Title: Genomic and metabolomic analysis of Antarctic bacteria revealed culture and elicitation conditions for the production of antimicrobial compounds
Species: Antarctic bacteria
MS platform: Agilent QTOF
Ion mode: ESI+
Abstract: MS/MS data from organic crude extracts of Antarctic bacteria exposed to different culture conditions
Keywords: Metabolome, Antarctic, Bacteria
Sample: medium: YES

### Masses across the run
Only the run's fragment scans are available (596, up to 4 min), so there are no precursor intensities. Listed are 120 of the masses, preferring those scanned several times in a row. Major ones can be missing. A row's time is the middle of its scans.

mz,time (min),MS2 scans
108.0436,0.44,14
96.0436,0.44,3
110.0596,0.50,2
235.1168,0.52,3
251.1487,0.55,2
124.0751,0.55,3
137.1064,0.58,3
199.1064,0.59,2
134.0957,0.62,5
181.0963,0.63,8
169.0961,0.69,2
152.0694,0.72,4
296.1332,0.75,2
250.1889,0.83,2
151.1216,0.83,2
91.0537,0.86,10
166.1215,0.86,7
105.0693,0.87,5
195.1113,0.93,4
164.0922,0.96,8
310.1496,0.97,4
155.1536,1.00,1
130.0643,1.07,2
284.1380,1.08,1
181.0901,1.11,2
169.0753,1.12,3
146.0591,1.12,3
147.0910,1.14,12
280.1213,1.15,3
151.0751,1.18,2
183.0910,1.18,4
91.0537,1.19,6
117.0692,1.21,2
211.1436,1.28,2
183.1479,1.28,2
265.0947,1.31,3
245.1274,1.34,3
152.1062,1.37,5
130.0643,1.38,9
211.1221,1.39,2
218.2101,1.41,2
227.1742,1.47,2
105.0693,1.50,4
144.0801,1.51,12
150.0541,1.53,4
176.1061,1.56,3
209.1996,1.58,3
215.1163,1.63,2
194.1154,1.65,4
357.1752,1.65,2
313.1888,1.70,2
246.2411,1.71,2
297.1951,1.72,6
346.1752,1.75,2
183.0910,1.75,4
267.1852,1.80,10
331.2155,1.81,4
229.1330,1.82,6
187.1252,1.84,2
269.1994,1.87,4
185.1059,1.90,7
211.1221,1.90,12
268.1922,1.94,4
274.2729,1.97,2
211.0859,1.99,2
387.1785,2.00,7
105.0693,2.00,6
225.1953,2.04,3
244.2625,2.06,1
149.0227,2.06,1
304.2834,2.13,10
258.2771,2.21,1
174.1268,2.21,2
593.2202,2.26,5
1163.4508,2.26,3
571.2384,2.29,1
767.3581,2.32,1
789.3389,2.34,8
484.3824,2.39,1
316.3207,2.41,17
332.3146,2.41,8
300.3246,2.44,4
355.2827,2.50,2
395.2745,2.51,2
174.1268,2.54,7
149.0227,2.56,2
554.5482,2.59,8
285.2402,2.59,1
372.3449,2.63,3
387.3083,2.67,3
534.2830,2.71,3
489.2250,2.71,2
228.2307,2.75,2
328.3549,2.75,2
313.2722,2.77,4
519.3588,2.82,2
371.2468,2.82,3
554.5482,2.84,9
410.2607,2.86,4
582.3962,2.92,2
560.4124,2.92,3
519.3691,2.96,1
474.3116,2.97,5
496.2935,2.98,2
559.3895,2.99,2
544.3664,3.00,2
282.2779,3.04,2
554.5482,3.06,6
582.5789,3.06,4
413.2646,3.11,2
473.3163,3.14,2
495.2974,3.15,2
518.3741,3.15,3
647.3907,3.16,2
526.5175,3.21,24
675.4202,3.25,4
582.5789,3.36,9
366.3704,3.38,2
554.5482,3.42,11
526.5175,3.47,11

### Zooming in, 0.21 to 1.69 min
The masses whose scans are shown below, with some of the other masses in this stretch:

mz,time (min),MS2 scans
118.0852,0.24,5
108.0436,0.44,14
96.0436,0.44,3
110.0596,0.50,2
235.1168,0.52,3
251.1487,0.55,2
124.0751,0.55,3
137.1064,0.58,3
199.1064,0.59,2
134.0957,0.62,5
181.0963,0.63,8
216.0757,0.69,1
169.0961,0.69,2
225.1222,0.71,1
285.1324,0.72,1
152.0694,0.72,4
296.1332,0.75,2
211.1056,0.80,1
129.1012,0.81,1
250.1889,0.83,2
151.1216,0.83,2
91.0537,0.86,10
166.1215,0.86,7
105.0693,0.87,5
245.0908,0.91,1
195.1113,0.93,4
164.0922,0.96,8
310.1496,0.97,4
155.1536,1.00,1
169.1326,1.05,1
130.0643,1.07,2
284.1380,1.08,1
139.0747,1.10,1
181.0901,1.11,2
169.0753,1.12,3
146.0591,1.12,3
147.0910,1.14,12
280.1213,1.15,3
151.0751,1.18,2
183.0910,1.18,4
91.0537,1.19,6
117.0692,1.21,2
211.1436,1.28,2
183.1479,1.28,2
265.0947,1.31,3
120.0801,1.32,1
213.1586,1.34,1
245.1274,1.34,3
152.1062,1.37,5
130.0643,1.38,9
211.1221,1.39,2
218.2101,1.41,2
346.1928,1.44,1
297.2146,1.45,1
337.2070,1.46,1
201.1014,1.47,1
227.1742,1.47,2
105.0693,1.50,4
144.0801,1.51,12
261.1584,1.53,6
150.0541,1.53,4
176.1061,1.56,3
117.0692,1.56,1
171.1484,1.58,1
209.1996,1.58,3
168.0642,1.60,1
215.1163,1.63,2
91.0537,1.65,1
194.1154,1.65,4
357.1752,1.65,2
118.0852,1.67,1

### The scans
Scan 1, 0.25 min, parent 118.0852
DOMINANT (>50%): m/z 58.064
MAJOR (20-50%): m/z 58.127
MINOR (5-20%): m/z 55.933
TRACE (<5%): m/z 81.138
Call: Composition C5H12NO2+; not identified further. (p = 0.98). Class: Carboxylic acids and derivatives.
Assigned peaks:
  m/z 58.064 C3H8N+

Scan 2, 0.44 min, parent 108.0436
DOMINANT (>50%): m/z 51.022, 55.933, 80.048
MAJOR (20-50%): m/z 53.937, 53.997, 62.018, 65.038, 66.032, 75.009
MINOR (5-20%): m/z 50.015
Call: Likely formula C6H5NO ([M+H]+, ion C6H6NO+). (p = 0.87).
Assigned peaks:
  m/z 80.048 C5H6N+
  m/z 66.032 C4H4N+
  m/z 65.038 C5H5+
  m/z 53.997 C2NO+
  m/z 51.022 C4H3+

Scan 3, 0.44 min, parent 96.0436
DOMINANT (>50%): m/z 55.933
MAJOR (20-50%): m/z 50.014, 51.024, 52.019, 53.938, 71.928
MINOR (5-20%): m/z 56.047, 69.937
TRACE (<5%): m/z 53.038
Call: Best ion formula, uncertain: C5H6NO+. Some main peaks are unassigned, so the spectrum may be mixed.

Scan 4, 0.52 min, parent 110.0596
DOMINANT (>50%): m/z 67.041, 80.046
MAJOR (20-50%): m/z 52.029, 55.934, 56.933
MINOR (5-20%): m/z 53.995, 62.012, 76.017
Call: Best ion formula, uncertain: C6H8NO+.

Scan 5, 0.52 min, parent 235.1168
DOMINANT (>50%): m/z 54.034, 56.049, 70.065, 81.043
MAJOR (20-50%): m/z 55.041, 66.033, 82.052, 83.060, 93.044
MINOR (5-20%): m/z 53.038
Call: Tentatively Cyclo(his-pro), O=C1C(Cc2cnc[nH]2)N=C(O)C2CCCN12 or a related isomer (C11H14N4O2, [M+H]+). (p = 0.67). Class: Carboxylic acids and derivatives.
Structure candidates for C11H14N4O2 [M+H]+, most likely first:
  Cyclo(his-pro), O=C1C(Cc2cnc[nH]2)N=C(O)C2CCCN12 0.35
  none of these 0.65
Assigned peaks:
  m/z 93.044 C5H5N2+
  m/z 83.060 C4H7N2+
  m/z 81.043 C4H5N2+
  m/z 70.065 C4H8N+
  m/z 66.033 C4H4N+
  m/z 56.049 C3H6N+
  m/z 54.034 C3H4N+
  m/z 53.038 C4H5+

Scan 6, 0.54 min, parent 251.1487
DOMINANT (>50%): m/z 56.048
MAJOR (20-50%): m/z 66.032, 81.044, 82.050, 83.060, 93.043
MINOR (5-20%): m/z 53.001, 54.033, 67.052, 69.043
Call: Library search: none. Formula candidates: C12H19N4O2+ 0.10. Low-mass fragments fit 69.043 C3H5N2+, 56.048 C3H6N+, 54.033 C3H4N+.

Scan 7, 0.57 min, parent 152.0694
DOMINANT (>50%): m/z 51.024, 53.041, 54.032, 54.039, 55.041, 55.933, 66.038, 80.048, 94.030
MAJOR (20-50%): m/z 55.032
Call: Likely formula C8H9NO2 ([M+H]+, ion C8H10NO2+). Some main peaks are unassigned, so the spectrum may be mixed.

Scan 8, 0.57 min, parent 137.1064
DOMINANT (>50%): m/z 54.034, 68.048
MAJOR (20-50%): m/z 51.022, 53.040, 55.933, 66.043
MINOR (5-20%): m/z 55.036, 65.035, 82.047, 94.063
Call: Likely formula C8H12N2 ([M+H]+, ion C8H13N2+). (p = 0.78).
Structure candidates for C8H12N2 [M+H]+, most likely first:
  2,3,5,6-Tetramethylpyrazine, Cc1nc(C)c(C)nc1C 0.17
  Octanedinitrile, N#CCCCCCCC#N 0.06
  none of these 0.77
Assigned peaks:
  m/z 68.048 C4H6N+
  m/z 54.034 C3H4N+
  m/z 53.040 C4H5+
  m/z 51.022 C4H3+

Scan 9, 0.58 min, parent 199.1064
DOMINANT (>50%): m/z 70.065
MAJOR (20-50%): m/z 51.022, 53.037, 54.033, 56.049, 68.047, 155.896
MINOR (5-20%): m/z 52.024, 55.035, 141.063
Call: Likely formula C9H14N2O3 ([M+H]+, ion C9H15N2O3+). (p = 0.72).
Assigned peaks:
  m/z 70.065 C4H8N+
  m/z 56.049 C3H6N+
  m/z 54.033 C3H4N+
  m/z 53.037 C4H5+
  m/z 51.022 C4H3+

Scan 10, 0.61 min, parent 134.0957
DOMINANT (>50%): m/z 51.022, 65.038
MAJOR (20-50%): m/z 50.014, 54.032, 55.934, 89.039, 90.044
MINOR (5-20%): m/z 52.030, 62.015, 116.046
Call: Likely formula C9H11N ([M+H]+, ion C9H12N+). (p = 0.90).
Assigned peaks:
  m/z 89.039 C7H5+
  m/z 65.038 C5H5+
  m/z 54.032 C3H4N+
  m/z 51.022 C4H3+

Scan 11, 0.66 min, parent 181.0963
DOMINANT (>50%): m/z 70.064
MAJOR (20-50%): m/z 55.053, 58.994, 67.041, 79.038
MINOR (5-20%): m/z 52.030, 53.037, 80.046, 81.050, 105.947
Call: Best ion formula, uncertain: C9H13N2O2+. (p = 0.81).
Assigned peaks:
  m/z 70.064 C4H8N+
  m/z 55.053 C4H7+
  m/z 53.037 C4H5+

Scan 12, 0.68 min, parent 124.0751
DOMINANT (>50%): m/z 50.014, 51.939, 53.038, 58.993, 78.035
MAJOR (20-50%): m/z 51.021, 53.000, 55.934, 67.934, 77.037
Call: Likely formula C7H9NO ([M+H]+, ion C7H10NO+). Some main peaks are unassigned, so the spectrum may be mixed.

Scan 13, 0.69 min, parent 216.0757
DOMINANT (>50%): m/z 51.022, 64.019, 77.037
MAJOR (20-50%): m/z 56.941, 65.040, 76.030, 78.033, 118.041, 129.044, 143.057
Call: Best ion formula, uncertain: C11H10N3O2+. (p = 0.69).
Structure candidates for C11H9N3O2 [M+H]+, most likely first:
  Pirquinozol, O=c1[nH]c2ccccc2c2cc(CO)nn12 0.11
  none of these 0.89
Assigned peaks:
  m/z 129.044 C8H5N2+
  m/z 78.033 C5H4N+
  m/z 77.037 C6H5+
  m/z 64.019 C4H2N+
  m/z 51.022 C4H3+

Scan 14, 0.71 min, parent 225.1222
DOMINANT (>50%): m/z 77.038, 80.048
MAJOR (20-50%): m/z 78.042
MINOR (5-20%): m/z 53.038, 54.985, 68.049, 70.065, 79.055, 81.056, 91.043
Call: Likely formula C11H16N2O3 ([M+H]+, ion C11H17N2O3+). (p = 0.80).
Assigned peaks:
  m/z 80.048 C5H6N+
  m/z 79.055 C6H7+
  m/z 77.038 C6H5+
  m/z 70.065 C4H8N+
  m/z 68.049 C4H6N+
  m/z 53.038 C4H5+

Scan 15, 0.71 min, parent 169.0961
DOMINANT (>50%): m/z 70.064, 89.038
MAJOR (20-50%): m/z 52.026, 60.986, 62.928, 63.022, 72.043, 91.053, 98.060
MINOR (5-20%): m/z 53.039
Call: Likely formula C8H12N2O2 ([M+H]+, ion C8H13N2O2+). (p = 0.83).
Assigned peaks:
  m/z 98.060 C5H8NO+
  m/z 91.053 C7H7+
  m/z 89.038 C7H5+
  m/z 72.043 C3H6NO+
  m/z 70.064 C4H8N+
  m/z 63.022 C5H3+
  m/z 53.039 C4H5+

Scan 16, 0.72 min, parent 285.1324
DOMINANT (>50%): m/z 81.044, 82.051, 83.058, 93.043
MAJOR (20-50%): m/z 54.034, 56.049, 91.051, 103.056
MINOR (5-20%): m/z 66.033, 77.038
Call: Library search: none. No formula scored well. Low-mass fragments fit 77.038 C6H5+, 56.049 C3H6N+, 54.034 C3H4N+.

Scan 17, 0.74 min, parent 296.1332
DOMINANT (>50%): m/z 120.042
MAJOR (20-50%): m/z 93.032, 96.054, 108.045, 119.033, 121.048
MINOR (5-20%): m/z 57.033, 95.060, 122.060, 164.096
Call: Likely N6,N6-Dimethyladenosine, CN(C)c1ncnc2c1ncn2C1OC(CO)C(O)C1O (C12H17N5O4, [M+H]+). (p = 0.79).
Structure candidates for C12H17N5O4 [M+H]+, most likely first:
  N6,N6-Dimethyladenosine, CN(C)c1ncnc2c1ncn2C1OC(CO)C(O)C1O 0.79
  none of these 0.21
Assigned peaks:
  m/z 122.060 C7H8NO+
  m/z 119.033 C4H7O4+
  m/z 108.045 C6H6NO+
  m/z 96.054 C4H6N3+
  m/z 95.060 C5H7N2+
  m/z 57.033 C3H5O+

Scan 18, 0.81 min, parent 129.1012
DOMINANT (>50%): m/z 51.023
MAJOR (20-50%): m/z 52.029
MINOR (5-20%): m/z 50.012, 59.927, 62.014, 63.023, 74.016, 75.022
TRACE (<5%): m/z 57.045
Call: Best ion formula, uncertain: C6H13N2O+. A better scan would help confirm this. (p = 0.73).
Assigned peaks:
  m/z 63.023 C5H3+
  m/z 57.045 C2H5N2+
  m/z 51.023 C4H3+

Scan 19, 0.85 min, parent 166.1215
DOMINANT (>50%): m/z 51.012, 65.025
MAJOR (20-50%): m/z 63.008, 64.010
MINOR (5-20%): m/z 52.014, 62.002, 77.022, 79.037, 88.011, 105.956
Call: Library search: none. No formula scored well.

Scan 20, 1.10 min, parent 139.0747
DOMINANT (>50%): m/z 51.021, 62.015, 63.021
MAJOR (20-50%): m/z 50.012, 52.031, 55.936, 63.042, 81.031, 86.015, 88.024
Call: Best ion formula, uncertain: C8H11O2+.

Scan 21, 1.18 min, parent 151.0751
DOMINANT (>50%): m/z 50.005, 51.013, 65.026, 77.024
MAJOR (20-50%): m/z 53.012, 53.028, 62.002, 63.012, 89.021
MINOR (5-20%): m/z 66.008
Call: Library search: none. No formula scored well.

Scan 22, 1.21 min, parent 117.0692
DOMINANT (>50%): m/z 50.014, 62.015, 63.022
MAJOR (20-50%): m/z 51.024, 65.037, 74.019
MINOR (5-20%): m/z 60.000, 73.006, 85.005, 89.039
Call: Best ion formula, uncertain: C9H9+. (p = 0.67).
Assigned peaks:
  m/z 89.039 C7H5+
  m/z 65.037 C5H5+
  m/z 63.022 C5H3+
  m/z 51.024 C4H3+

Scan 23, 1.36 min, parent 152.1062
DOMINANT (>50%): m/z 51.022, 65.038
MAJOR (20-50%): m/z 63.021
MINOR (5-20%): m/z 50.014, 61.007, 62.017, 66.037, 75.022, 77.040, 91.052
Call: Composition C9H14NO+; not identified further. (p = 1.00).
Assigned peaks:
  m/z 65.038 C5H5+
  m/z 51.022 C4H3+

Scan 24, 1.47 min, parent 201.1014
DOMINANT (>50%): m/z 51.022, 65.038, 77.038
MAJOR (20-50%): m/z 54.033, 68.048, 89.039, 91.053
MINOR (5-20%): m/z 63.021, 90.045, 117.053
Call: Likely formula C12H12N2O ([M+H]+, ion C12H13N2O+). (p = 0.91).
Assigned peaks:
  m/z 91.053 C7H7+
  m/z 89.039 C7H5+
  m/z 77.038 C6H5+
  m/z 68.048 C4H6N+
  m/z 65.038 C5H5+
  m/z 54.033 C3H4N+
  m/z 51.022 C4H3+

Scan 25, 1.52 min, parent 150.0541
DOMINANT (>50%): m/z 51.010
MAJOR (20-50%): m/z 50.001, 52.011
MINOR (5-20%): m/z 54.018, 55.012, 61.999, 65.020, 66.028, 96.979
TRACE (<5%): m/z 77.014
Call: Best ion formula, uncertain: C8H8NO2+. This ion alone may not settle the call. (p = 0.74).
Assigned peaks:
  m/z 50.001 C3N+

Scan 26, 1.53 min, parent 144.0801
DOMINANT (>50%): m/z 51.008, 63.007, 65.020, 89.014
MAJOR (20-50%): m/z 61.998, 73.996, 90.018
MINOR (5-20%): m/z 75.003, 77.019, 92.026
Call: Composition C10H10N+; not identified further. A better scan would help confirm this. Some main peaks are unassigned, so the spectrum may be mixed.

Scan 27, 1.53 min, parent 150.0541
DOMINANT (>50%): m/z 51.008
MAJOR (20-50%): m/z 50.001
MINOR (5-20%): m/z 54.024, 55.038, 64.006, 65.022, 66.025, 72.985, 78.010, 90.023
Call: Best ion formula, uncertain: C8H8NO2+. This ion alone may not settle the call. Some main peaks are unassigned, so the spectrum may be mixed.

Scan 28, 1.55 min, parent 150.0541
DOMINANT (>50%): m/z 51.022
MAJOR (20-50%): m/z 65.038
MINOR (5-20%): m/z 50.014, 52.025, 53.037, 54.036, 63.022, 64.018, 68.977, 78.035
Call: Composition C8H8NO2+; not identified further. (p = 1.00).
Assigned peaks:
  m/z 78.035 C5H4N+
  m/z 65.038 C5H5+
  m/z 64.018 C4H2N+
  m/z 63.022 C5H3+
  m/z 51.022 C4H3+

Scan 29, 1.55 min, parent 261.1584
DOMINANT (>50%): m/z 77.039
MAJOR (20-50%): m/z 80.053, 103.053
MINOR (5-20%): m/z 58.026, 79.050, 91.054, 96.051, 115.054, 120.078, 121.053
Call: Best ion formula, uncertain: C15H21N2O2+. (p = 0.58).
Structure candidates for C15H20N2O2 [M+H]+, most likely first:
  tert-butyl N-[(2S)-1-cyano-3-phenylpropan-2-yl]carbamate, CC(C)(C)OC(=O)NC(CC#N)Cc1ccccc1 0.19
  none of these 0.81
Assigned peaks:
  m/z 115.054 C9H7+
  m/z 103.053 C8H7+
  m/z 91.054 C7H7+
  m/z 77.039 C6H5+

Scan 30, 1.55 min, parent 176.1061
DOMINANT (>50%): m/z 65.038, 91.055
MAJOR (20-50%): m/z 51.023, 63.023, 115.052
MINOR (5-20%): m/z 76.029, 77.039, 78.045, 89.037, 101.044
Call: Composition C11H14NO+; not identified further. (p = 1.00).
Assigned peaks:
  m/z 91.055 C7H7+
  m/z 89.037 C7H5+
  m/z 77.039 C6H5+
  m/z 65.038 C5H5+
  m/z 63.023 C5H3+
  m/z 51.023 C4H3+

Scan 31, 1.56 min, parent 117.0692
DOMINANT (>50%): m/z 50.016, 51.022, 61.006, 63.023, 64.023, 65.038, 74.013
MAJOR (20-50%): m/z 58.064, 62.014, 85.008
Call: Best ion formula, uncertain: C9H9+. (p = 0.67).
Assigned peaks:
  m/z 65.038 C5H5+
  m/z 63.023 C5H3+
  m/z 51.022 C4H3+

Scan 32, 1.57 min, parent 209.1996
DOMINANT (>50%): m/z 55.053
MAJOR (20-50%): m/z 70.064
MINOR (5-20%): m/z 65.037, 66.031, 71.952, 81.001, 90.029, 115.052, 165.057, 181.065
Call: Composition C13H25N2+; not identified further. A better scan would help confirm this. (p = 0.97).
Assigned peaks:
  m/z 70.064 C4H8N+
  m/z 65.037 C5H5+
  m/z 55.053 C4H7+

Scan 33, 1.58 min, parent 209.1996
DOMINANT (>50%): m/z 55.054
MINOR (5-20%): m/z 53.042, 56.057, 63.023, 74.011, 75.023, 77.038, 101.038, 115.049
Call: Best ion formula, uncertain: C13H25N2+. (p = 0.67).
Structure candidates for C13H24N2 [M+H]+, most likely first:
  N,N'-dicyclohexylmethanimidamide, C(=NC1CCCCC1)NC1CCCCC1 0.13
  none of these 0.87
Assigned peaks:
  m/z 77.038 C6H5+
  m/z 63.023 C5H3+
  m/z 55.054 C4H7+

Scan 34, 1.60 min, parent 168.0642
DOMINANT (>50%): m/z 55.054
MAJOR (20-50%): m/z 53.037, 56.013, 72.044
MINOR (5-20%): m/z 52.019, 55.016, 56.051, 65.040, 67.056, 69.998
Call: Composition C8H10NO3+; not identified further. (p = 0.99).
Assigned peaks:
  m/z 72.044 C3H6NO+
  m/z 65.040 C5H5+
  m/z 56.013 C2H2NO+
  m/z 55.054 C4H7+
  m/z 55.016 C3H3O+
  m/z 53.037 C4H5+
  m/z 52.019 C3H2N+

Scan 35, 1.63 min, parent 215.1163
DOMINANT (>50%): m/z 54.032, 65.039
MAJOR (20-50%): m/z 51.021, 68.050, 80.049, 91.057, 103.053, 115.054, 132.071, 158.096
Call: Likely formula C13H14N2O ([M+H]+, ion C13H15N2O+). A better scan would help confirm this. (p = 0.74).
Assigned peaks:
  m/z 158.096 C11H12N+
  m/z 115.054 C9H7+
  m/z 103.053 C8H7+
  m/z 80.049 C5H6N+
  m/z 68.050 C4H6N+
  m/z 65.039 C5H5+
  m/z 54.032 C3H4N+

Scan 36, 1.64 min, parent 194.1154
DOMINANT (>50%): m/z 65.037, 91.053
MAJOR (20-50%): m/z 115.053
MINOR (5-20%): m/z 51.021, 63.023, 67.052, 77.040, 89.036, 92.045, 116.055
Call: Best ion formula, uncertain: C11H16NO2+. (p = 0.81).
Assigned peaks:
  m/z 115.053 C9H7+
  m/z 91.053 C7H7+
  m/z 77.040 C6H5+
  m/z 65.037 C5H5+
  m/z 63.023 C5H3+
  m/z 51.021 C4H3+

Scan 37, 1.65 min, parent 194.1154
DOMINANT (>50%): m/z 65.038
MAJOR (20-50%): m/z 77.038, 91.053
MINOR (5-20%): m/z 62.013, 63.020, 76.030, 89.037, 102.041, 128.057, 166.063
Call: Best ion formula, uncertain: C11H16NO2+. (p = 0.77).
Assigned peaks:
  m/z 91.053 C7H7+
  m/z 89.037 C7H5+
  m/z 77.038 C6H5+
  m/z 65.038 C5H5+

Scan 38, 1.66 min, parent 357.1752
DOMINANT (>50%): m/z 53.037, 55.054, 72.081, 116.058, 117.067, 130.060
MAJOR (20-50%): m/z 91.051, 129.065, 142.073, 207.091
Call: Likely formula C15H24N4O6 ([M+H]+, ion C15H25N4O6+). (p = 0.83).
Structure candidates for C15H24N4O6 [M+H]+, most likely first:
  Valopicitabine, CC(C)C(N)C(=O)OC1C(CO)OC(n2ccc(=N)nc2O)C1(C)O 0.49
  none of these 0.51
Assigned peaks:
  m/z 207.091 C14H11N2+
  m/z 130.060 C4H8N3O2+
  m/z 129.065 C5H9N2O2+
  m/z 117.067 C4H9N2O2+
  m/z 91.051 C2H7N2O2+
  m/z 72.081 C4H10N+
  m/z 55.054 C4H7+
  m/z 53.037 C4H5+

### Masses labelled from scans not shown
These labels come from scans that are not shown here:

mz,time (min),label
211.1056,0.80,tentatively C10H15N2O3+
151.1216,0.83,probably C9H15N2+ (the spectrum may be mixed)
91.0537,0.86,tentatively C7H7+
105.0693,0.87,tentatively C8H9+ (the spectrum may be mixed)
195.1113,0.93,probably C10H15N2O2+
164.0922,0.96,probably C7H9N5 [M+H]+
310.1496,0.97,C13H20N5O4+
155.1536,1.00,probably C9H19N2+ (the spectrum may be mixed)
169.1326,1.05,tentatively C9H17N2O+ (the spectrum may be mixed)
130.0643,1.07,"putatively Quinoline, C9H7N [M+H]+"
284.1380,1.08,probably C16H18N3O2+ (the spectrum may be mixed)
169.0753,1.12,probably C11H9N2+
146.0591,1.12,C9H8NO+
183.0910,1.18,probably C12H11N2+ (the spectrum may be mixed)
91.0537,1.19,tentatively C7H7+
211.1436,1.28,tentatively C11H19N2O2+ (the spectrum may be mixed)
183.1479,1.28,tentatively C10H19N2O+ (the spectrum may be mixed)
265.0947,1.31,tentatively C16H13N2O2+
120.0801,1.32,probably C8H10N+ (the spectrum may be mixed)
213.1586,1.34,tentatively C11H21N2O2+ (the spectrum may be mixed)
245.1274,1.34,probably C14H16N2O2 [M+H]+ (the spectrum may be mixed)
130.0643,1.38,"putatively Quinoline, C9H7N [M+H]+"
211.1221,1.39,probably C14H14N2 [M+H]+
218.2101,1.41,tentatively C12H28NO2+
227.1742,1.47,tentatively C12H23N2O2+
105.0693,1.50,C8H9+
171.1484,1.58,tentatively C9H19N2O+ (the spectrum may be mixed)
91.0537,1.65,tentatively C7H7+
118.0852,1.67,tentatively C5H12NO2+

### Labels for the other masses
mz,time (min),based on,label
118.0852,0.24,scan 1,C5H12NO2+
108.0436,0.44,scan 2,probably C6H5NO [M+H]+
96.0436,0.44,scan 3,tentatively C5H6NO+ (the spectrum may be mixed)
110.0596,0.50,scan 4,tentatively C6H8NO+
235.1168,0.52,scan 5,"tentatively Cyclo(his-pro) or an isomer, C11H14N4O2 [M+H]+"
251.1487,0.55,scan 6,unlabelled
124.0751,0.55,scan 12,probably C7H9NO [M+H]+ (the spectrum may be mixed)
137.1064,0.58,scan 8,probably C8H12N2 [M+H]+
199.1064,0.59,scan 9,probably C9H14N2O3 [M+H]+
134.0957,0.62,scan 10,probably C9H11N [M+H]+
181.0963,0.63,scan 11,tentatively C9H13N2O2+
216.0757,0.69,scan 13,tentatively C11H10N3O2+
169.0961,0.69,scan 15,probably C8H12N2O2 [M+H]+
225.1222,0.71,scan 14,probably C11H16N2O3 [M+H]+
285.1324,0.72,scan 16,unlabelled
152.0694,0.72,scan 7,probably C8H9NO2 [M+H]+ (the spectrum may be mixed)
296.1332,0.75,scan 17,"likely N6,N6-Dimethyladenosine, C12H17N5O4 [M+H]+"
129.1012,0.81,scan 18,tentatively C6H13N2O+
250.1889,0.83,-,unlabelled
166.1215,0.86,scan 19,unlabelled
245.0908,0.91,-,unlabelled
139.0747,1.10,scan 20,tentatively C8H11O2+
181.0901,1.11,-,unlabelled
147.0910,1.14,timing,probably [M+NH4]+ of the molecule that gives 130.0643 (putatively Quinoline)
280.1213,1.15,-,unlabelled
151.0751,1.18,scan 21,unlabelled
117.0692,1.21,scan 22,tentatively C9H9+
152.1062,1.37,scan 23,C9H14NO+
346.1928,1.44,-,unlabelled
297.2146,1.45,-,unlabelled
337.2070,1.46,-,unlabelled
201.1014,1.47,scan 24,probably C12H12N2O [M+H]+
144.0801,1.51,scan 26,probably C10H10N+ (the spectrum may be mixed)
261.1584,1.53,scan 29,tentatively C15H21N2O2+
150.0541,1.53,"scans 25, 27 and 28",tentatively C8H8NO2+
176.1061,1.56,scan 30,C11H14NO+
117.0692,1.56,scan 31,tentatively C9H9+
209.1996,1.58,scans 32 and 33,probably C13H25N2+
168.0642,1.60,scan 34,C8H10NO3+
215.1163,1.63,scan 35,probably C13H14N2O [M+H]+
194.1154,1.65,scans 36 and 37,tentatively C11H16NO2+
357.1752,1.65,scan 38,probably C15H24N4O6 [M+H]+

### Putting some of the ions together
- At 1.07 min, 2 masses probably come from one molecule, putatively Quinoline (C9H7N): 130.0643 [M+H]+ and 147.0910 [M+NH4]+.